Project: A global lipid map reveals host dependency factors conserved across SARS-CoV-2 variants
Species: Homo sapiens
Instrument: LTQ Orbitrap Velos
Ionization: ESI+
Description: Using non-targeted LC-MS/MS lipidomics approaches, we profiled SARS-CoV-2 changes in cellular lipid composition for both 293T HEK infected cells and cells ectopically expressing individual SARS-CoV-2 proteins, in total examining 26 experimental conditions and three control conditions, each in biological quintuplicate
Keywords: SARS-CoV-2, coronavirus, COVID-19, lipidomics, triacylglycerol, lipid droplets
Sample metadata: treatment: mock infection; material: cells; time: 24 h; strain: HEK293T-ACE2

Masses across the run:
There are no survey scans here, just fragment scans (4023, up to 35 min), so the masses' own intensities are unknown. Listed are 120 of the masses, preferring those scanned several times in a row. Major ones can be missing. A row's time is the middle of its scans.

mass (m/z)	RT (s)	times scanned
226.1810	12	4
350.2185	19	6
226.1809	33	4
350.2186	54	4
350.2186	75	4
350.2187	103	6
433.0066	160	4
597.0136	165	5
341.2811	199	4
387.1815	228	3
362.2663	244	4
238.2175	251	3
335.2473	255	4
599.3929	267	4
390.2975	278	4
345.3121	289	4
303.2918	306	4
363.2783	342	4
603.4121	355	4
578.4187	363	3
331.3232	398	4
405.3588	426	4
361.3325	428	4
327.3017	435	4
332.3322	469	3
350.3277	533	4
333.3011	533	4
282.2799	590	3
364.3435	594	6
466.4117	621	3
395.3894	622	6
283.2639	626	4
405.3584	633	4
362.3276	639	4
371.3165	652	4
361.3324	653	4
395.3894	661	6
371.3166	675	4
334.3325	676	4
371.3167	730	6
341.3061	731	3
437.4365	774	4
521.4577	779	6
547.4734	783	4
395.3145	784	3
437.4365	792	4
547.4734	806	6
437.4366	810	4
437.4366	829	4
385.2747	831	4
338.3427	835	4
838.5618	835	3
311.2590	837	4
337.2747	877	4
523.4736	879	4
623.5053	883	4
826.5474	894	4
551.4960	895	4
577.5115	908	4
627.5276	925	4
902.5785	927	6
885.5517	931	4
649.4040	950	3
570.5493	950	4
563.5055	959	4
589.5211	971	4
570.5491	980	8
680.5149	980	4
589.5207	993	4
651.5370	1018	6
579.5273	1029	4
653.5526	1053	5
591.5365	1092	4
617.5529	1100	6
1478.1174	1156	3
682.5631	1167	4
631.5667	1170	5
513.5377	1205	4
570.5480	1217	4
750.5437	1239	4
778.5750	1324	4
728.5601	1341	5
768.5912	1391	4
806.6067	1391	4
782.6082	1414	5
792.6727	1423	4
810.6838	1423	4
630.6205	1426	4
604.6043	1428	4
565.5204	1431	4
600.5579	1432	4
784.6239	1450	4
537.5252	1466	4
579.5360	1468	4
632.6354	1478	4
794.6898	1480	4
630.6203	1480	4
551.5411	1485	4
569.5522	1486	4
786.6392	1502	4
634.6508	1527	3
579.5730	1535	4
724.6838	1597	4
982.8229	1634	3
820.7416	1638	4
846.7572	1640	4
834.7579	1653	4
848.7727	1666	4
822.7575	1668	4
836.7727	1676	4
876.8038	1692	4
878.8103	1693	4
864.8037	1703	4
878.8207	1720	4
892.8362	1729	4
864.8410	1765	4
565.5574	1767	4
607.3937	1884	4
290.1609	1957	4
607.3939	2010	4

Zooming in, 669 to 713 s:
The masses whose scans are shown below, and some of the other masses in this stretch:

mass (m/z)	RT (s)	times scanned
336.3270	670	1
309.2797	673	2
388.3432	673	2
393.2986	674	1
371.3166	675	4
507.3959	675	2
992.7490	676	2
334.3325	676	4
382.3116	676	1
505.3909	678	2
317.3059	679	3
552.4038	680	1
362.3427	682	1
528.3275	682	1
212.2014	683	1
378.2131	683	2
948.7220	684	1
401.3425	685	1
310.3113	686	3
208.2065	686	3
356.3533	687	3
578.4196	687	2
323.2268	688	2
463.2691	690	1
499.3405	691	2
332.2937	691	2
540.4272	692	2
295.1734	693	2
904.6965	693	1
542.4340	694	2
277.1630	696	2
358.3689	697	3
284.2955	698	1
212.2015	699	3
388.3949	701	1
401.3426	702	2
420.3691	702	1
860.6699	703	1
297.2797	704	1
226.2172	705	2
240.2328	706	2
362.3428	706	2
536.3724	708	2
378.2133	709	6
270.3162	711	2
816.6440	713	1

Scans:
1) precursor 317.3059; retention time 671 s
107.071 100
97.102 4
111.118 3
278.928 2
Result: C19H41O3+; most likely C19H40O3 as [M+H]+. No structure assigned. Estimated probability 0.79.
Fragment ions:
- 107.071 = C4H11O3+

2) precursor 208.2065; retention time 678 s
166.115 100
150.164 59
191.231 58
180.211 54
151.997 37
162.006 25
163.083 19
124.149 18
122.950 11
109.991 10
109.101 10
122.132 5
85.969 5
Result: Tentative composition C14H26N+. This scan alone may not settle the call. Much of the strong signal is not assigned to this ion.

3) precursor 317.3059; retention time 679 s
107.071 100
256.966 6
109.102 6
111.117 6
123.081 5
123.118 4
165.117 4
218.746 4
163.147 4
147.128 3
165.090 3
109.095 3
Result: C19H41O3+; most likely C19H40O3 as [M+H]+. No structure assigned. Estimated probability 0.79.
Fragment ions:
- 123.118 = C9H15+
- 111.117 = C8H15+
- 109.102 = C8H13+
- 107.071 = C4H11O3+

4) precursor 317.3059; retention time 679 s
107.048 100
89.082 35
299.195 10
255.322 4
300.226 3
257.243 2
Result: Tentative composition C19H41O3+. This scan alone may not settle the call.

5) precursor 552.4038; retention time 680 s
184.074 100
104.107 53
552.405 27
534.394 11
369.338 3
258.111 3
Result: lysophosphatidylcholine; LPC 20:0; C28H58NO7P; [M+H]+.
Fragment ions:
- 552.405 = C28H59NO7P+ (precursor)
- 534.394 = C28H57NO6P+ loss of H2O
- 184.074 = C5H15NO4P+
- 104.107 = C5H14NO+

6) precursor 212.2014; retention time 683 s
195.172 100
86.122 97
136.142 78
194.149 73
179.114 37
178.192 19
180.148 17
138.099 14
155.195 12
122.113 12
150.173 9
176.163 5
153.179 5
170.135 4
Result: Tentative composition C13H26NO+. Much of the strong signal is not assigned to this ion.

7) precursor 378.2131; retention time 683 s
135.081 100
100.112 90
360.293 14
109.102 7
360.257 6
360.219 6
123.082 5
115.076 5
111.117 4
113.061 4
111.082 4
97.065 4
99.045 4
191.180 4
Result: Tentative composition C17H32NO8+. The call may need more than this one scan. Estimated probability 0.51.
Fragment ions:
- 135.081 = C9H11O+
- 123.082 = C8H11O+
- 115.076 = C6H11O2+
- 113.061 = C6H9O2+
- 111.117 = C8H15+
- 111.082 = C7H11O+
- 109.102 = C8H13+

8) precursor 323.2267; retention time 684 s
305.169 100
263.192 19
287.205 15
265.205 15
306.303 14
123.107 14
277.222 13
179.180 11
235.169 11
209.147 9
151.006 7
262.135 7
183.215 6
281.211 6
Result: Precursor loses 2 H2O to 287.205, CH2O2 to 277.222. Formula: undetermined. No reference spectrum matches.

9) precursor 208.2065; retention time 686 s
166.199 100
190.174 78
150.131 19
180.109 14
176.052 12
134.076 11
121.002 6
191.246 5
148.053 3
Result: Tentative composition C14H26N+. Much of the strong signal is not assigned to this ion.

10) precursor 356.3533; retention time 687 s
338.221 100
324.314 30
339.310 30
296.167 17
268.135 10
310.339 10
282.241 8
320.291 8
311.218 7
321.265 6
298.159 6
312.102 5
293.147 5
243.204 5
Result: Tentative composition C22H46NO2+. Much of the strong signal is not assigned to this ion.

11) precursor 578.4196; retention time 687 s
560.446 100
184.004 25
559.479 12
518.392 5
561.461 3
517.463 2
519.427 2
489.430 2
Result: Ion formula C30H61NO7P+; adduct and structure open. This scan alone may not settle the call. Much of the strong signal is not assigned to this ion.

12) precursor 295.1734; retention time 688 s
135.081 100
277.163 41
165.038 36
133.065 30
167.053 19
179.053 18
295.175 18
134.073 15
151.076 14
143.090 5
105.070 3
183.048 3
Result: Tentative composition C17H27O2S+. Estimated probability 0.79.
Fragment ions:
- 295.175 = C17H27O2S+ (precursor)
- 277.163 = C17H25OS+ loss of H2O
- 179.053 = C10H11OS+ loss of C7H16O
- 167.053 = C9H11OS+ loss of C8H16O
- 165.038 = C9H9OS+ loss of C8H18O
- 151.076 = C9H11O2+ loss of C8H16S
- 143.090 = C8H15S+ loss of C9H12O2
- 135.081 = C9H11O+ loss of C8H16OS
- 134.073 = C9H10O+•
- 133.065 = C9H9O+ loss of C8H18OS

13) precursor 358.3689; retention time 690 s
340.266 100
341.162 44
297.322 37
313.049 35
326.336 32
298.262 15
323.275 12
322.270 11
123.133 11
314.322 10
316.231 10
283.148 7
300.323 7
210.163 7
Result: Tentative composition C22H48NO2+.

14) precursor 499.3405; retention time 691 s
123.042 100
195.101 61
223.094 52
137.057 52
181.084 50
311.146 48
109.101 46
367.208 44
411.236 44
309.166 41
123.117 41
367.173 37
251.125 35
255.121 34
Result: Fragments with one fitting formula: 123.117 C9H15+, 109.101 C8H13+. Formula: undetermined. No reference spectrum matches.

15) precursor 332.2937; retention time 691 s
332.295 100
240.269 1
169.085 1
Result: Tentative composition C20H39NNaO+. This ion alone may not settle the call. Estimated probability 0.70.
Fragment ions:
- 332.295 = C20H39NNaO+ (precursor)
- 240.269 = C16H34N+ loss of C4H5NaO

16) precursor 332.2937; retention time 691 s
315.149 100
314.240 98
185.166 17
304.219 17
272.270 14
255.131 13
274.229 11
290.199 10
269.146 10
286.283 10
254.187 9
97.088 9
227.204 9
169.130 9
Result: Tentative composition C20H39NNaO+. This ion alone may not settle the call. Much of the strong signal is not assigned to this ion.

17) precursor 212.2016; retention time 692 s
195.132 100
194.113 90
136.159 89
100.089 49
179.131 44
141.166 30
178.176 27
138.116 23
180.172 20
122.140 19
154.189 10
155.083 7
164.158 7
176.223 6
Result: Tentative composition C13H26NO+. Much of the strong signal is not assigned to this ion.

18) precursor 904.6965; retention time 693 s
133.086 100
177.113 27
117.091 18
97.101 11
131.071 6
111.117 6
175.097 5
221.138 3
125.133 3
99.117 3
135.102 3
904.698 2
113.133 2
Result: [M+NH4]+ of C46H94O15; a weak lead is CCCCCCCCCCCCCCCCCCOCCOCCOCCOCCOCCOCCOCCOCCOCCOCCOCCOCCOCCOCCO or something close to it. Estimated probability 0.60.
Fragment ions:
- 904.698 = C46H98NO15+ (precursor)
- 177.113 = C8H17O4+
- 175.097 = C8H15O4+
- 133.086 = C6H13O3+
- 131.071 = C6H11O3+
- 117.091 = C6H13O2+
- 111.117 = C8H15+
- 97.101 = C7H13+

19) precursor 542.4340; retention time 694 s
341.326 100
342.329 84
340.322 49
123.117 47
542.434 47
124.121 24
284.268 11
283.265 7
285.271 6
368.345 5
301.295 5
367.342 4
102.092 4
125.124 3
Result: C31H58NO6+; most likely C31H57NO6 as [M+H]+. No structure assigned. Estimated probability 0.79. Likely class: Fatty Acyls. The selected precursor is its M+2 isotope peak.

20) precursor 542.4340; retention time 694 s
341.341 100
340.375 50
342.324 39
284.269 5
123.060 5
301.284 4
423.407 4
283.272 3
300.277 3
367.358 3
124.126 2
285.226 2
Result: Ion formula C31H58NO6+; adduct and structure open. The selected precursor is its M+2 isotope peak. Estimated probability 0.90.

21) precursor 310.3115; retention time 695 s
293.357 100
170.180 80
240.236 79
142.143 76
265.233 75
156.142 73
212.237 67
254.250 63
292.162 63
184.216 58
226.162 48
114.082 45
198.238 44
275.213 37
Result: Tentative composition C20H40NO+. Much of the strong signal is not assigned to this ion.

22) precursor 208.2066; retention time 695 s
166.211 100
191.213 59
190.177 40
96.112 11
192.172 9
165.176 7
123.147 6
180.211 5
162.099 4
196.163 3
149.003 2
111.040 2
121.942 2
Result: Tentative composition C14H26N+. Much of the strong signal is not assigned to this ion.

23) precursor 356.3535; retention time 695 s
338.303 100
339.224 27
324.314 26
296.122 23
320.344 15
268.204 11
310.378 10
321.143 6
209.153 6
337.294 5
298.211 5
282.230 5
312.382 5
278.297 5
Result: Tentative composition C22H46NO2+. Much of the strong signal is not assigned to this ion.

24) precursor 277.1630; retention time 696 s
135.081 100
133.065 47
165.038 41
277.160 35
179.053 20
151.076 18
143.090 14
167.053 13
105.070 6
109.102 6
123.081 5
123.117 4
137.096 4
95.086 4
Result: Tentative composition C17H25OS+. This ion alone may not settle the call. Estimated probability 0.76.
Fragment ions:
- 277.160 = C17H25OS+ (precursor)
- 179.053 = C10H11OS+ loss of C7H14
- 167.053 = C9H11OS+ loss of C8H14
- 165.038 = C9H9OS+ loss of C8H16
- 143.090 = C8H15S+ loss of C9H10O
- 137.096 = C9H13O+ loss of C8H12S
- 135.081 = C9H11O+ loss of C8H14S
- 133.065 = C9H9O+ loss of C8H16S
- 123.117 = C9H15+ loss of C8H10OS
- 123.081 = C8H11O+ loss of C9H14S
- 109.102 = C8H13+ loss of C9H12OS
- 105.070 = C8H9+ loss of C9H16OS
- 95.086 = C7H11+ loss of C10H14OS

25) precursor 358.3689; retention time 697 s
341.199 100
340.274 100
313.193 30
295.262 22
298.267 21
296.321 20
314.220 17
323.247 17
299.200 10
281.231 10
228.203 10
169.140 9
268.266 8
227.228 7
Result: Tentative composition C22H48NO2+.

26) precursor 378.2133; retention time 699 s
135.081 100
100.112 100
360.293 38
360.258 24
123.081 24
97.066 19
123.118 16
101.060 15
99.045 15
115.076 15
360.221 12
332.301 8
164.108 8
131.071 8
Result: Fragments with one fitting formula: 123.118 C9H15+, 123.081 C8H11O+, 115.076 C6H11O2+, 100.112 C6H14N+, 99.045 C5H7O2+, 97.066 C6H9O+. Formula: undetermined. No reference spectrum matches.

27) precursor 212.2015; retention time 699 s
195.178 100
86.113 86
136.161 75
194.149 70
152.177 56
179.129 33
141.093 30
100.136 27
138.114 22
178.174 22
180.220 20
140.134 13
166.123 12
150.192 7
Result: Tentative composition C13H26NO+. Much of the strong signal is not assigned to this ion.

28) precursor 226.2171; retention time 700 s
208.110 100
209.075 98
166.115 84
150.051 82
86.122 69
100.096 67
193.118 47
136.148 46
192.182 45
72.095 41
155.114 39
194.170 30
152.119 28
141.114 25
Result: Tentative composition C14H28NO+. Much of the strong signal is not assigned to this ion.

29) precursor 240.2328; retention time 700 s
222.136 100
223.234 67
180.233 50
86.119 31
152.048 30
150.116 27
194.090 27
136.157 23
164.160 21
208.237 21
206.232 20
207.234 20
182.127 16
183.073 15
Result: Tentative composition C15H30NO+. Much of the strong signal is not assigned to this ion.

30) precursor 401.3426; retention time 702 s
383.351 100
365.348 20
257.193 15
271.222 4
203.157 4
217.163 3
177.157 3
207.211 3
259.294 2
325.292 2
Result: Tentative composition C27H45O2+. Much of the strong signal is not assigned to this ion.

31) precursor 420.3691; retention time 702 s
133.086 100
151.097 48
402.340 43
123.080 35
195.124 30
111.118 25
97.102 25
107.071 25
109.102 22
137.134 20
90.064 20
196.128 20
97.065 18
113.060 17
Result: Tentative composition C23H50NO5+. This scan alone may not settle the call. Estimated probability 0.78.
Fragment ions:
- 195.124 = C8H19O5+
- 151.097 = C6H15O4+
- 137.134 = C10H17+
- 123.080 = C8H11O+
- 113.060 = C6H9O2+
- 111.118 = C8H15+
- 109.102 = C8H13+
- 107.071 = C4H11O3+
- 97.102 = C7H13+
- 97.065 = C6H9O+

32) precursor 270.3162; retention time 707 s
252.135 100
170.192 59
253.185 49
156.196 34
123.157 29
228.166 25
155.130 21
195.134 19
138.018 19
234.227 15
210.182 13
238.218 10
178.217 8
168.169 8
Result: Ion formula C18H40N+; adduct and structure open. Much of the strong signal is not assigned to this ion.

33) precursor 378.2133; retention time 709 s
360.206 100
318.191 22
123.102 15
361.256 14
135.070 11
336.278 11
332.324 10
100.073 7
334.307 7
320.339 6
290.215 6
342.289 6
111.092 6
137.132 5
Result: Precursor loses C2H4O2 to 318.191. Fragments with one fitting formula: 137.132 C10H17+, 111.092 C6H11N2+. Formula: undetermined. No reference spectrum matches.

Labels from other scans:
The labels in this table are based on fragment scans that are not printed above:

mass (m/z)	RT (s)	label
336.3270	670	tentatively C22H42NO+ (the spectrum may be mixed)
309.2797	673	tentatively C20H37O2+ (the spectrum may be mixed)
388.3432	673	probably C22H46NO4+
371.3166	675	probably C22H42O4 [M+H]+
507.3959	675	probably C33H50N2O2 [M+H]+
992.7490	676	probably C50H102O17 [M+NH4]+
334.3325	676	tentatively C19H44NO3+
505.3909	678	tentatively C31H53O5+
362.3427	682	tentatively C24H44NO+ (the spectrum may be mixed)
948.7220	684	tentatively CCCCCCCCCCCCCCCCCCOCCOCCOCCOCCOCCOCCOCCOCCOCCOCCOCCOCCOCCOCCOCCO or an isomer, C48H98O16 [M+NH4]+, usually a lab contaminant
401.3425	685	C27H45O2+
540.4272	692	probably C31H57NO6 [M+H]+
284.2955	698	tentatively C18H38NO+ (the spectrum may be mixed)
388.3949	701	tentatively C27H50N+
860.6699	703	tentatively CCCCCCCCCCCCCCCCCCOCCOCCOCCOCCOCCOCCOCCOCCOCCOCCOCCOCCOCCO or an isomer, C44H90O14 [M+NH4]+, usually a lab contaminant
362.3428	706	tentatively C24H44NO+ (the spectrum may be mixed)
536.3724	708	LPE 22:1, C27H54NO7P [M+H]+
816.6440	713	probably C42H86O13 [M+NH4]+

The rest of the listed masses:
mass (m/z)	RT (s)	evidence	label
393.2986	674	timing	probably [M+Na]+ of the molecule that gives 371.3166 (C22H42O4)
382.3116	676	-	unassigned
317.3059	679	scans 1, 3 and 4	probably C19H40O3 [M+H]+
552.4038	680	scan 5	LPC 20:0, C28H58NO7P [M+H]+
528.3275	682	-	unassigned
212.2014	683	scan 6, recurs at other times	tentatively C13H26NO+ (the spectrum may be mixed) (perhaps background, or a peak's tail)
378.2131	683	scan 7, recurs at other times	tentatively C17H32NO8+ (perhaps background, or a peak's tail)
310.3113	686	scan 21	tentatively C20H40NO+ (the spectrum may be mixed)
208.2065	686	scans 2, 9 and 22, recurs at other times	tentatively C14H26N+ (the spectrum may be mixed) (perhaps background, or a peak's tail)
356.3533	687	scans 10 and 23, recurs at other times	tentatively C22H46NO2+ (the spectrum may be mixed) (perhaps background, or a peak's tail)
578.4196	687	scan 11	probably C30H61NO7P+ (the spectrum may be mixed)
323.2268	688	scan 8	unassigned
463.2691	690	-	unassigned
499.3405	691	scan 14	unassigned
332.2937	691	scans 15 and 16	tentatively C20H39NNaO+
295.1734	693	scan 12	tentatively C17H27O2S+
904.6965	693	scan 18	tentatively CCCCCCCCCCCCCCCCCCOCCOCCOCCOCCOCCOCCOCCOCCOCCOCCOCCOCCOCCOCCO or an isomer, C46H94O15 [M+NH4]+, usually a lab contaminant
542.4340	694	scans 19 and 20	perhaps an isotope peak of C31H58NO6+
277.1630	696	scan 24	tentatively C17H25OS+
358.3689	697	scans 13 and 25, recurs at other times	tentatively C22H48NO2+ (perhaps background, or a peak's tail)
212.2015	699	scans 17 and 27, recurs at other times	tentatively C13H26NO+ (the spectrum may be mixed) (perhaps background, or a peak's tail)
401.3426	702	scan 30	tentatively C27H45O2+ (the spectrum may be mixed)
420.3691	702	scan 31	tentatively C23H50NO5+
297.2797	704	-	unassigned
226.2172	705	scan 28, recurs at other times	tentatively C14H28NO+ (the spectrum may be mixed) (perhaps background, or a peak's tail)
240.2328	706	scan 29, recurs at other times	tentatively C15H30NO+ (the spectrum may be mixed) (perhaps background, or a peak's tail)
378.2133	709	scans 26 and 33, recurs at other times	unassigned (perhaps background, or a peak's tail)
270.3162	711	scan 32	probably C18H40N+ (the spectrum may be mixed)

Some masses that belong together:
- At 675 s, 2 masses probably come from one molecule, C22H42O4: 371.3166 [M+H]+ and 393.2986 [M+Na]+.